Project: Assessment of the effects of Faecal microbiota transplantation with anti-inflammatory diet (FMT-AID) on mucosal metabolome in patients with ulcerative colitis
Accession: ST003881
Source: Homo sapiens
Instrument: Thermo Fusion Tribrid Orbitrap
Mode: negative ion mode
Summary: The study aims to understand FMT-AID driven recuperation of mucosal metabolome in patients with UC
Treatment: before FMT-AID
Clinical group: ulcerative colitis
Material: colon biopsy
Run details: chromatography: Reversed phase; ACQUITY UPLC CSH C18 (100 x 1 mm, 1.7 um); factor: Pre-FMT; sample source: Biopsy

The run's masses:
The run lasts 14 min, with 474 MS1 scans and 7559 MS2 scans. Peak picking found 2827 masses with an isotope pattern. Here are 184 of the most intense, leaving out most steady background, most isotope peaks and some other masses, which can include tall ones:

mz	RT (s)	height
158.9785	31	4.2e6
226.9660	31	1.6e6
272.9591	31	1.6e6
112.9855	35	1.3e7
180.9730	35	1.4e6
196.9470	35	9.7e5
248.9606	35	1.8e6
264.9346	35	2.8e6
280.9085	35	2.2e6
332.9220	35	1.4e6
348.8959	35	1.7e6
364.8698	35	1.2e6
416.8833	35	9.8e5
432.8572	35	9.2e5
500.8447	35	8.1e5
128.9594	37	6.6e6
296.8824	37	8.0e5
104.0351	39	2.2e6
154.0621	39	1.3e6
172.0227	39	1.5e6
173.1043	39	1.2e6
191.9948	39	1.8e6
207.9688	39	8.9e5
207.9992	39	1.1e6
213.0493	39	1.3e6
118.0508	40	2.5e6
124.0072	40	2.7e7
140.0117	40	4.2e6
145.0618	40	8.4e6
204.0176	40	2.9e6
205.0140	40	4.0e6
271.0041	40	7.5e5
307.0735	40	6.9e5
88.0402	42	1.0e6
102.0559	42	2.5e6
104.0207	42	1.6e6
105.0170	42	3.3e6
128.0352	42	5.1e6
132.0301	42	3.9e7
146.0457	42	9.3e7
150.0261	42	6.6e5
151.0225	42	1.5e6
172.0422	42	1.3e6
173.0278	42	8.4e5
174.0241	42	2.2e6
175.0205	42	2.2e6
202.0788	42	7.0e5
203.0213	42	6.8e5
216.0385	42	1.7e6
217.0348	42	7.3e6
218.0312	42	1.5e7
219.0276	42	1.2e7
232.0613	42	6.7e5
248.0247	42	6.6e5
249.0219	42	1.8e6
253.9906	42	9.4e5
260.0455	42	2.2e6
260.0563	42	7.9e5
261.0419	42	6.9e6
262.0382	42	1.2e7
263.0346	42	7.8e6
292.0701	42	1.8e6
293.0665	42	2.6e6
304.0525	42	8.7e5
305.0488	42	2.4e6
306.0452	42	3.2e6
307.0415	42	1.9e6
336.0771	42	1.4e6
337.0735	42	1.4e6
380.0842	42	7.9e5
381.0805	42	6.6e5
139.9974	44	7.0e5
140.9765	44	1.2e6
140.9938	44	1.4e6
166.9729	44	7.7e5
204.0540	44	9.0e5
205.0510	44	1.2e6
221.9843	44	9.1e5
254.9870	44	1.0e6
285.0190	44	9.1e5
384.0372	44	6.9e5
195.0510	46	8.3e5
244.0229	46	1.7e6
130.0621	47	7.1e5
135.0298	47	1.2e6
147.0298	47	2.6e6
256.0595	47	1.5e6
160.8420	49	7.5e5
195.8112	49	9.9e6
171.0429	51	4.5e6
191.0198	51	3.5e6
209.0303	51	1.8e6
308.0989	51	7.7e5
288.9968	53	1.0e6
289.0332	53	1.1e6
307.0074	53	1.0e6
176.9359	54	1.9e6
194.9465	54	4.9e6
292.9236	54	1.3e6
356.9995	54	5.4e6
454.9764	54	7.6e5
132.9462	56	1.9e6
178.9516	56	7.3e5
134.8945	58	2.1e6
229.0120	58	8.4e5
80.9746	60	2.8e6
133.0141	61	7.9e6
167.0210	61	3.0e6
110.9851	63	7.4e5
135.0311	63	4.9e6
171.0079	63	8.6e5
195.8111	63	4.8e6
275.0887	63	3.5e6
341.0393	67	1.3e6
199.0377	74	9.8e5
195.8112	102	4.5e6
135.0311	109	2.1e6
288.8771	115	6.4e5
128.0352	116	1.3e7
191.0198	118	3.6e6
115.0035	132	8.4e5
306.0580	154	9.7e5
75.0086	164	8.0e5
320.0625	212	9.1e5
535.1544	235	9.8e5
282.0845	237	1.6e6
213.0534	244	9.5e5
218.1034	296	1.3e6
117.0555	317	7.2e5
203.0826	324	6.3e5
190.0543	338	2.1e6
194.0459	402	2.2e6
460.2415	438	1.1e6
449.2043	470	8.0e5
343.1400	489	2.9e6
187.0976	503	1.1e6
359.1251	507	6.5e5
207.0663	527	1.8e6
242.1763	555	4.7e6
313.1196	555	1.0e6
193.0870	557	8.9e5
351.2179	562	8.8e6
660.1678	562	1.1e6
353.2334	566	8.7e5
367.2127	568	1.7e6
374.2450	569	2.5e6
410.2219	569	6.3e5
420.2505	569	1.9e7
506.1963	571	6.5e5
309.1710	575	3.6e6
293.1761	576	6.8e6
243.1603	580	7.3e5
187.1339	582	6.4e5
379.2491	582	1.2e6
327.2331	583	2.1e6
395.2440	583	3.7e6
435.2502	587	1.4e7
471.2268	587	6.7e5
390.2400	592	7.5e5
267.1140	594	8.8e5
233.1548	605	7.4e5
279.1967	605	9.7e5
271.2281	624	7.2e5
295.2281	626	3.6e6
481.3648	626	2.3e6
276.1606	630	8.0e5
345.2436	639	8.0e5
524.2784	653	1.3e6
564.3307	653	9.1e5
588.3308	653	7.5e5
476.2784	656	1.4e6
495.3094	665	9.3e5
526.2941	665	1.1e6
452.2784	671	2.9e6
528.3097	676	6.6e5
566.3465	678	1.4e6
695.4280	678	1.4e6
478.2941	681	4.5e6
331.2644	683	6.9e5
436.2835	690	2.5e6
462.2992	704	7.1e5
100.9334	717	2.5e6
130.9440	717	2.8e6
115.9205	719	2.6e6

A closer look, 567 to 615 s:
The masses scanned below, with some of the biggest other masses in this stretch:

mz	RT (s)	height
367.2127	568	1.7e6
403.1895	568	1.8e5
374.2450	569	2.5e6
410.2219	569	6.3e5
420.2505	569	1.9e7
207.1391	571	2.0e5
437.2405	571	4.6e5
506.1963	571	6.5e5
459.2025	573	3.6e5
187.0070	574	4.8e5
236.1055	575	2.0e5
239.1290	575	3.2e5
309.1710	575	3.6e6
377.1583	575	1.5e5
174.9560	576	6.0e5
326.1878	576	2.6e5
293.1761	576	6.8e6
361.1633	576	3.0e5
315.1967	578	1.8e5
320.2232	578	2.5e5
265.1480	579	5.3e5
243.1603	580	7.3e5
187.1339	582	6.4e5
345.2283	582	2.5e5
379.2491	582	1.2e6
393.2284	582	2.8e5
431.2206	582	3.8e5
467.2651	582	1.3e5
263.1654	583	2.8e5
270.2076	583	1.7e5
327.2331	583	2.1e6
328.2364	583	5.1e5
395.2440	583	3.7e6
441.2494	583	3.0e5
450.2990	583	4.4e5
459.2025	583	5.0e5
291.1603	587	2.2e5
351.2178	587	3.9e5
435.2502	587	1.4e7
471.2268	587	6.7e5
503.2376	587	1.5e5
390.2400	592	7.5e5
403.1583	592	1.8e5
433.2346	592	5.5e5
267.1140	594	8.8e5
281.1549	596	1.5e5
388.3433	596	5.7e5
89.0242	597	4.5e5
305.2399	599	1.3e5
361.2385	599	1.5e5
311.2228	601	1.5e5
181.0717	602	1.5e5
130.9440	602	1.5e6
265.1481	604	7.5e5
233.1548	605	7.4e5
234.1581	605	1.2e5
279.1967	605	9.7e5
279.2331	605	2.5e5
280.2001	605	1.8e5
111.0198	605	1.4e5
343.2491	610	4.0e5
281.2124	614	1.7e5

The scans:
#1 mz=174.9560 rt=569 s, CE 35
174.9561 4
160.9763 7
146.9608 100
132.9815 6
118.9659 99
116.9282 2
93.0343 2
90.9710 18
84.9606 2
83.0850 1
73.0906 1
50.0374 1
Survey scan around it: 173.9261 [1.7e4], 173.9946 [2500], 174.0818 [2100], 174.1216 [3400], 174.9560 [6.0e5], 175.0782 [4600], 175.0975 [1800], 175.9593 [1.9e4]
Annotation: Likely calcium adduct ion: CaC3H3O6-.

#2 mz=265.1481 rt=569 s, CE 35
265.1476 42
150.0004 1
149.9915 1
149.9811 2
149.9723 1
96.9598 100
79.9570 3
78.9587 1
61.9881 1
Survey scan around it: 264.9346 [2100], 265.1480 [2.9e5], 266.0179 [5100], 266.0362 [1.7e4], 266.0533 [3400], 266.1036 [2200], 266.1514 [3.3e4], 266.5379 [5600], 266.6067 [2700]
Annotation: [M-H]- of C12H26O4S; probably Dodecyl sulfate, CCCCCCCCCCCCOS(=O)(=O)O or a near isomer. Likely class: Organic sulfuric acids and derivatives.
Peaks: m/z 96.9598 HO4S-; m/z 265.1476 C12H25O4S- (precursor)

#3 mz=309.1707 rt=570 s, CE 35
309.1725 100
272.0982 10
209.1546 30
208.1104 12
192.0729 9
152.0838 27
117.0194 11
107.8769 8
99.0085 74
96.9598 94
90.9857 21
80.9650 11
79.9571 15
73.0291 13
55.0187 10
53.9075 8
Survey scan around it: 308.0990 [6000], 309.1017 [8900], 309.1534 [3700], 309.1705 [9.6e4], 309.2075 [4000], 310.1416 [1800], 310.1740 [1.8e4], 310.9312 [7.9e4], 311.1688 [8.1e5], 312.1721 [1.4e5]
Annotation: Unknown.

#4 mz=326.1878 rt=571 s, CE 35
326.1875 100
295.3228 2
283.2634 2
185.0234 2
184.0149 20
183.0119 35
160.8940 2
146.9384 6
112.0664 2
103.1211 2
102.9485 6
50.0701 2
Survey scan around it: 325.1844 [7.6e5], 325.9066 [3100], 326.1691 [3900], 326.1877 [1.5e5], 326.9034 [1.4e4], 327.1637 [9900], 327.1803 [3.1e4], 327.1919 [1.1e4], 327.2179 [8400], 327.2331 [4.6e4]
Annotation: [M-H]- of C18H30O3S; a weak lead is 4-dodecan-6-ylbenzenesulfonic acid, CCCCCCC(CCCCC)c1ccc(S(=O)(=O)O)cc1 or something close to it. Likely class: Benzene and substituted derivatives. The selected precursor is its M+1 isotope peak.

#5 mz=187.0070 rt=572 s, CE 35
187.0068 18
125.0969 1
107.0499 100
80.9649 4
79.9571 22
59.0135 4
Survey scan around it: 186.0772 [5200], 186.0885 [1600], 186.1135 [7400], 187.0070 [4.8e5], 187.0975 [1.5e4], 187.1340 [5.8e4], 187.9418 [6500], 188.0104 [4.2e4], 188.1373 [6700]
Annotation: [M-H]- of C7H8O4S, probably p-Cresol sulfate, Cc1ccc(OS(=O)(=O)O)cc1. Likely class: Organic sulfuric acids and derivatives.
Chance of each structure for C7H8O4S [M-H]-: p-Cresol sulfate, Cc1ccc(OS(=O)(=O)O)cc1, p=74%; o-cresol sulfate, Cc1ccccc1OS(=O)(=O)O, p=5%; other, p=21%
Peaks: m/z 59.0135 C2H3O2-; m/z 80.9649 HO3S-; m/z 107.0499 C7H7O- from *Oc1ccc(C)cc1; m/z 187.0068 C7H7O4S- (precursor)

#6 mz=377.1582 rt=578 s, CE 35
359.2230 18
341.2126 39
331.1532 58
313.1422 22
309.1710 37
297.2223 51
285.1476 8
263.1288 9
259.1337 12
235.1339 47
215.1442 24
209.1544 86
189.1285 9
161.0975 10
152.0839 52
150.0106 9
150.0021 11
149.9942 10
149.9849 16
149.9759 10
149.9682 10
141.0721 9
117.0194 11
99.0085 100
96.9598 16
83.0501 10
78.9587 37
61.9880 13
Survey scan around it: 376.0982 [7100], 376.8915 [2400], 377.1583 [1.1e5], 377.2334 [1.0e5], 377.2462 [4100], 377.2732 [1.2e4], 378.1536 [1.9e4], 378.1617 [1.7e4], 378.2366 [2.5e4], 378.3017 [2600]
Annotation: Composition C18H26NaO7-; not identified further. Another ion of the same compound would help confirm this.
Peaks: m/z 83.0501 C5H7O-; m/z 99.0085 C4H3O3-; m/z 117.0194 C4H5O4-; m/z 149.9942 C5H3NaO4-•; m/z 152.0839 C9H12O2-•; m/z 161.0975 C11H13O-; m/z 189.1285 C13H17O-; m/z 209.1544 C13H21O2-; m/z 215.1442 C15H19O-; m/z 235.1339 C14H19O3-; m/z 259.1337 C16H19O3-; m/z 263.1288 C15H19O4-; m/z 285.1476 C16H22NaO3- loss of C2H4O4; m/z 309.1710 C17H25O5- loss of CHNaO2; m/z 313.1422 C17H22NaO4- loss of CH2O2 + H2O

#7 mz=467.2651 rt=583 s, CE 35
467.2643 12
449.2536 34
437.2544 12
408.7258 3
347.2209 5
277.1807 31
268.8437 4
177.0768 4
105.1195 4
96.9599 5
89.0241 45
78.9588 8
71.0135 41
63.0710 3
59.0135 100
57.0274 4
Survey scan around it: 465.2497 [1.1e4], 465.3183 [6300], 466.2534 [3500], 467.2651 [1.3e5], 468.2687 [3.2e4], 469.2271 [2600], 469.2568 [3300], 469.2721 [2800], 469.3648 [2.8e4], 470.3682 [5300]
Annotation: Composition C25H39O8-; not identified further. Likely class: Prenol lipids.
Peaks: m/z 59.0135 C2H3O2-; m/z 71.0135 C3H3O2-; m/z 89.0241 C3H5O3-; m/z 277.1807 C17H25O3-; m/z 437.2544 C24H37O7- loss of CH2O; m/z 449.2536 C25H37O7- loss of H2O; m/z 467.2643 C25H39O8- (precursor)

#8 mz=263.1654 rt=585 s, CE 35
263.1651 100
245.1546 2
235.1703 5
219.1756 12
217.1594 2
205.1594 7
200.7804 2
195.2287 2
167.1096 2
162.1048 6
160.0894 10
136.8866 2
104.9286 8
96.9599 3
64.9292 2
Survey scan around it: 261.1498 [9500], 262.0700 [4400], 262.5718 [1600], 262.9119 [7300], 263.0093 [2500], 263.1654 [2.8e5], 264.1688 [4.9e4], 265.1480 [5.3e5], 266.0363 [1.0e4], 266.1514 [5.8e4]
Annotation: Composition C16H23O3-; not identified further.
Peaks: m/z 160.0894 C11H12O-•; m/z 162.1048 C11H14O-•; m/z 205.1594 C14H21O- loss of C2H2O2; m/z 217.1594 C15H21O- loss of CH2O2; m/z 219.1756 C15H23O- loss of CO2; m/z 235.1703 C15H23O2- loss of CO; m/z 245.1546 C16H21O2- loss of H2O; m/z 263.1651 C16H23O3- (precursor)

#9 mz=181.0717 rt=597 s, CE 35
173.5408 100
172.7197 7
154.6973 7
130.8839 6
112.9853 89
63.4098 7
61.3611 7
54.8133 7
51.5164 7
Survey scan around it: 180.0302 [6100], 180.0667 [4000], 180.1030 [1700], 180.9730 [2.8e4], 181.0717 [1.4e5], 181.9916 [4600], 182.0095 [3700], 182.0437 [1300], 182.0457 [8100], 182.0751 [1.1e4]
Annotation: Tentative composition C6H13O6-. A better scan would help confirm this. Some main peaks are unassigned, so the spectrum may be mixed.

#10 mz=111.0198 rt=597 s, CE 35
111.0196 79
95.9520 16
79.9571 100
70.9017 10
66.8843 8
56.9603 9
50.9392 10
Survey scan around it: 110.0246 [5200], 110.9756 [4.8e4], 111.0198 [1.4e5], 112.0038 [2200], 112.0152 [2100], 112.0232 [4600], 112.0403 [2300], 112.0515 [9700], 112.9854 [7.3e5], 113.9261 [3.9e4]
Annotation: Likely inorganic or metal-containing ion.

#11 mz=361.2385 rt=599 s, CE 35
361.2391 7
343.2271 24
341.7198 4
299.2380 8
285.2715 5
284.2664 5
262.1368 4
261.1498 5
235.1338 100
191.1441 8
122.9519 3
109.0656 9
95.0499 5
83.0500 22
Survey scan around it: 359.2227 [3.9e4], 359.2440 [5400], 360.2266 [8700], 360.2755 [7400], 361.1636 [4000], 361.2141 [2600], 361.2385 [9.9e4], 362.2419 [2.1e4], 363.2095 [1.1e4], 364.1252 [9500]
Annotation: C22H33O4-; most likely C22H34O4 as [M-H]-. No structure assigned.
Chance of each structure for C22H34O4 [M-H]-: C=CC1CC(=O)C(CC=CCCCC(=O)O)C1C=CC(O)CCCCC, p=13%; O=C(O)CCCC=CCC1C2CCC(O2)C1C=CC(O)C1CCCCC1, p=4%; other, p=83%
Peaks: m/z 83.0500 C5H7O-; m/z 95.0499 C6H7O-; m/z 109.0656 C7H9O-; m/z 191.1441 C13H19O-; m/z 235.1338 C14H19O3-; m/z 261.1498 C16H21O3-; m/z 299.2380 C21H31O- loss of CH2O3; m/z 343.2271 C22H31O3- loss of H2O; m/z 361.2391 C22H33O4- (precursor)

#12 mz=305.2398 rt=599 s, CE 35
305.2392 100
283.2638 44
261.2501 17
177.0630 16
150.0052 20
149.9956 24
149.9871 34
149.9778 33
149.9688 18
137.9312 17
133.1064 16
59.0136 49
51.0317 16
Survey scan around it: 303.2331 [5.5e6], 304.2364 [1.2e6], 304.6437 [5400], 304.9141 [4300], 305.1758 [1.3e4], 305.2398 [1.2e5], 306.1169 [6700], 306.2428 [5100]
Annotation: Tentative composition C20H31O2-. The selected precursor is its M+2 isotope peak.

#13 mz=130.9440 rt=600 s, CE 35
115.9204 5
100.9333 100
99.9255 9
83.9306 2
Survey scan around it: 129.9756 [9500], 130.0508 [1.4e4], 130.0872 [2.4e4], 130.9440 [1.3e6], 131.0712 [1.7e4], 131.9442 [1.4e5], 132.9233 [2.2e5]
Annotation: Likely inorganic or metal-containing ion.

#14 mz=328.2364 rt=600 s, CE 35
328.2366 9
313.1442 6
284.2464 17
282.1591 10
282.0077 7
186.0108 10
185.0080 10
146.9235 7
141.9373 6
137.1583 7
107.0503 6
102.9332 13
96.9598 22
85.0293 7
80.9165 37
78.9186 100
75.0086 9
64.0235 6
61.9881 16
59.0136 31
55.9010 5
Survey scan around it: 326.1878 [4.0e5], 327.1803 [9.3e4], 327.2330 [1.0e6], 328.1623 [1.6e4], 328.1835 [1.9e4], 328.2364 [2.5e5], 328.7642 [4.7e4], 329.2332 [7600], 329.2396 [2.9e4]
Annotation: Composition C22H31O2-; not identified further. The selected precursor is its M+1 isotope peak.

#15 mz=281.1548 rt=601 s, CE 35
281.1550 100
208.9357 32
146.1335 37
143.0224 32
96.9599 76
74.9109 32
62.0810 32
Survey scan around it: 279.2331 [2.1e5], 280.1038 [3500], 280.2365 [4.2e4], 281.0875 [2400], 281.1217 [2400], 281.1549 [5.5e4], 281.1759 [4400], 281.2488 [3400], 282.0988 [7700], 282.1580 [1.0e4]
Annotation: Tentative composition C19H21O2-. A better scan would help confirm this. Some main peaks are unassigned, so the spectrum may be mixed.

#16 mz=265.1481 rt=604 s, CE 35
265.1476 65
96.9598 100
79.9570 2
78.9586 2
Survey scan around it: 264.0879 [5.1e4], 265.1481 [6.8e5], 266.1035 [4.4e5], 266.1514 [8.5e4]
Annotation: C12H25O4S-; most likely C12H26O4S as [M-H]-. No structure assigned. Likely class: Organic sulfuric acids and derivatives.
Chance of each structure for C12H26O4S [M-H]-: Dodecyl sulfate, CCCCCCCCCCCCOS(=O)(=O)O, p=27%; dodecan-5-yl hydrogen sulfate, CCCCCCCC(CCCC)OS(=O)(=O)O, p=7%; dodecan-6-yl hydrogen sulfate, CCCCCCC(CCCCC)OS(=O)(=O)O, p=7%; 7-methylundecyl hydrogen sulfate, CCCCC(C)CCCCCCOS(=O)(=O)O, p=5%; 2-methylundecyl hydrogen sulfate, CCCCCCCCCC(C)COS(=O)(=O)O, p=4%; other, p=50%
Peaks: m/z 96.9598 HO4S-; m/z 265.1476 C12H25O4S- (precursor)

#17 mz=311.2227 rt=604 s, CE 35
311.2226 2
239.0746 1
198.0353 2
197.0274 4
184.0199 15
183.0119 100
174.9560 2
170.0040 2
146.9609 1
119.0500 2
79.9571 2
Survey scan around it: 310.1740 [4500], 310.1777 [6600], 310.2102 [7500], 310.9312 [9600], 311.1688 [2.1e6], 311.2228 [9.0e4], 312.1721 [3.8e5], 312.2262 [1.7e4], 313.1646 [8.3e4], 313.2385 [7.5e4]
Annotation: Composition C18H31O4-; not identified further. The spectrum may be mixed.

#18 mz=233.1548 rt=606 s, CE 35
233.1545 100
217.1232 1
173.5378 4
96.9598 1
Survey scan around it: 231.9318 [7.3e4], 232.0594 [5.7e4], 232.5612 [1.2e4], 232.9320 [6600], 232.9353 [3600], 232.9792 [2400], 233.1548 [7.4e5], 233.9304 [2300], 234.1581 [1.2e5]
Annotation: Composition C15H21O2-; not identified further.

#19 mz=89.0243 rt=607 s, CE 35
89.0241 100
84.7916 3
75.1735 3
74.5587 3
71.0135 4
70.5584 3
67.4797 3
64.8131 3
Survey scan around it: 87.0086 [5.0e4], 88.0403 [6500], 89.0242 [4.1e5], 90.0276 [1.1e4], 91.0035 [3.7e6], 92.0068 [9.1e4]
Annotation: Composition C3H5O3-; not identified further. A better scan would help confirm this.

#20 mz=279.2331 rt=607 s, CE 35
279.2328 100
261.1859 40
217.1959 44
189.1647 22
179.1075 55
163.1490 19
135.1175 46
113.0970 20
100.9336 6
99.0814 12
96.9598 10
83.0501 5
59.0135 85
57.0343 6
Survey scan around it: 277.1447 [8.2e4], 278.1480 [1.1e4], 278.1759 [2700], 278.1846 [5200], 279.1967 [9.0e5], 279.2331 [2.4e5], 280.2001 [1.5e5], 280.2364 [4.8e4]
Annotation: A weak lead: FA 18:2, C18H32O2, [M-H]-. The spectrum may be mixed.
Peaks: m/z 57.0343 C3H5O-; m/z 59.0135 C2H3O2-; m/z 83.0501 C5H7O-; m/z 99.0814 C6H11O-; m/z 113.0970 C7H13O-; m/z 135.1175 C10H15-; m/z 163.1490 C12H19-; m/z 179.1075 C11H15O2-; m/z 189.1647 C14H21- loss of C4H10O2; m/z 217.1959 C16H25- loss of C2H6O2; m/z 279.2328 C18H31O2- (precursor)

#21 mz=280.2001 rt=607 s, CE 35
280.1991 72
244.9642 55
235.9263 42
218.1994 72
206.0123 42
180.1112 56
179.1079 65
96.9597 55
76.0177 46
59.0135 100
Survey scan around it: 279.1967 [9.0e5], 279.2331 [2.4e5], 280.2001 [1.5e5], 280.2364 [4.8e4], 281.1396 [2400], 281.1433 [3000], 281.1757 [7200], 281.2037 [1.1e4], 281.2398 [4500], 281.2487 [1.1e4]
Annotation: Composition C17H27O3-; not identified further. The selected precursor is its M+1 isotope peak.

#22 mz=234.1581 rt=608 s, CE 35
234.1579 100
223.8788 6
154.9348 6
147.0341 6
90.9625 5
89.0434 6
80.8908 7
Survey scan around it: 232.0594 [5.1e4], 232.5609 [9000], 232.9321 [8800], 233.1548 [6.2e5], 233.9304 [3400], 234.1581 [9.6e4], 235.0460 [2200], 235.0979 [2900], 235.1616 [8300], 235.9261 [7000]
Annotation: Composition C15H21O2-; not identified further. The selected precursor is its M+1 isotope peak.

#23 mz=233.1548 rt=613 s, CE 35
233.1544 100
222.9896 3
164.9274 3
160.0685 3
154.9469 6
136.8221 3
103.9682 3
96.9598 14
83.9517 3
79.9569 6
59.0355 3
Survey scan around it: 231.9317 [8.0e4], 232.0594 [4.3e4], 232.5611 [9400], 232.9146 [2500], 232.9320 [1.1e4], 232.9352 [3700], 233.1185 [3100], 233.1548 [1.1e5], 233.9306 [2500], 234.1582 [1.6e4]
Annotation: Composition C15H21O2-; not identified further. A better scan would help confirm this.

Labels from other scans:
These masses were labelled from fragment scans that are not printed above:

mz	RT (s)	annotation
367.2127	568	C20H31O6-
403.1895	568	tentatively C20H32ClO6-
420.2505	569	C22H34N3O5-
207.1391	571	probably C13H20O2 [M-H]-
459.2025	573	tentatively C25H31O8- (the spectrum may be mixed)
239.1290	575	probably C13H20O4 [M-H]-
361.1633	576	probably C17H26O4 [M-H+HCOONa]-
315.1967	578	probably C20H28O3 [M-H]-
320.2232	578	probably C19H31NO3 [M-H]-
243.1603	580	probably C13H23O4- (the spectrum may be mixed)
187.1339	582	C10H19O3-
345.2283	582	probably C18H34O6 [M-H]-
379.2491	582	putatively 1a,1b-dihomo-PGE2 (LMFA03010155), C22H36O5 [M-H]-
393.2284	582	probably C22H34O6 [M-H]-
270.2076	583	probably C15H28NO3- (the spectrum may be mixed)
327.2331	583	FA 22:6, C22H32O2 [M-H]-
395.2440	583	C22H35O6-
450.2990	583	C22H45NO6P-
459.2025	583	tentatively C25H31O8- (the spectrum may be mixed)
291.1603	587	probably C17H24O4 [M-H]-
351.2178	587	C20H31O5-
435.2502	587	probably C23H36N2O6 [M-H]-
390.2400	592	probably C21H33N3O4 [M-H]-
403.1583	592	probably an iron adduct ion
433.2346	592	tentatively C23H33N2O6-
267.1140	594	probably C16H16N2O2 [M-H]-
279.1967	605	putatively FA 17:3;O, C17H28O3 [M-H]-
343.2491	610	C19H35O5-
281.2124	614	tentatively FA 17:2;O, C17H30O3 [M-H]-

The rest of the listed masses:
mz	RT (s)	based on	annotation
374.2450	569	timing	probably [M-H]- of the molecule that gives 420.2505 (C21H33N3O3)
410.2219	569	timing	probably [M+Cl]- of the molecule that gives 420.2505 (C21H33N3O3)
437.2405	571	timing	probably [M+NO3]- of the molecule that gives 420.2505 (C21H33N3O3)
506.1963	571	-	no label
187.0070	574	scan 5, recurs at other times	likely p-Cresol sulfate, C7H8O4S [M-H]- (perhaps background, or a peak's tail)
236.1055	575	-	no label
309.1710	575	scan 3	no label
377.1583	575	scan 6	probably C18H26NaO7-
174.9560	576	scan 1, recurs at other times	probably a calcium adduct ion (perhaps background, or a peak's tail)
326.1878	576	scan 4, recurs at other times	perhaps an isotope peak of C18H29O3S- (perhaps background, or a peak's tail)
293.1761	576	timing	probably [M-H]- of the molecule that gives 361.1633 (C17H26O4)
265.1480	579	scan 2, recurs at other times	likely Dodecyl sulfate or an isomer, C12H26O4S [M-H]-, usually a lab contaminant (perhaps background, or a peak's tail)
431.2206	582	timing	probably [M+Cl]- of the molecule that gives 395.2440 (C22H36O6)
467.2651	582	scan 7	C25H39O8-
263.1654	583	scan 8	C16H23O3-
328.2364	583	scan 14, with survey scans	probably an isotope peak of 327.2331
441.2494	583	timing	probably [M+HCOO]- of the molecule that gives 395.2440 (C22H36O6)
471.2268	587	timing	probably [M+Cl]- of the molecule that gives 435.2502 (C23H36N2O6)
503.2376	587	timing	probably [M-H+HCOONa]- of the molecule that gives 435.2502 (C23H36N2O6)
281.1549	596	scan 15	tentatively C19H21O2- (the spectrum may be mixed)
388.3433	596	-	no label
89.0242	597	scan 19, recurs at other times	probably C3H5O3- (perhaps background, or a peak's tail)
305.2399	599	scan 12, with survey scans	probably an isotope peak of 303.2331
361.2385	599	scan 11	probably C22H34O4 [M-H]-
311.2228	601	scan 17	probably C18H31O4- (the spectrum may be mixed)
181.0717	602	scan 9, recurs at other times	tentatively C6H13O6- (the spectrum may be mixed) (perhaps background, or a peak's tail)
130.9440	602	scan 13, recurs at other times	probably an inorganic or metal-containing ion (perhaps background, or a peak's tail)
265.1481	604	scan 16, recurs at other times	probably C12H26O4S [M-H]- (perhaps background, or a peak's tail)
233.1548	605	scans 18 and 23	probably C15H21O2-
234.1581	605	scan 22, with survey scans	probably an isotope peak of 233.1548
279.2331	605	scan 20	tentatively FA 18:2, C18H32O2 [M-H]- (the spectrum may be mixed)
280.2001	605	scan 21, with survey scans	probably an isotope peak of 279.1967
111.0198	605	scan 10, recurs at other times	probably an inorganic or metal-containing ion (perhaps background, or a peak's tail)

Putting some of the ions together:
- At 569 s, 4 masses probably come from one molecule, C21H33N3O3: 420.2505 [M+HCOO]-, 374.2450 [M-H]-, 410.2219 [M+Cl]- and 437.2405 [M+NO3]-.
- At 576 s, 2 masses probably come from one molecule, C17H26O4: 361.1633 [M-H+HCOONa]- and 293.1761 [M-H]-.
- At 583 s, 3 masses probably come from one molecule, C22H36O6: 395.2440 [M-H]-, 441.2494 [M+HCOO]- and 431.2206 [M+Cl]-.
- At 587 s, 3 masses probably come from one molecule, C23H36N2O6: 435.2502 [M-H]-, 471.2268 [M+Cl]- and 503.2376 [M-H+HCOONa]-.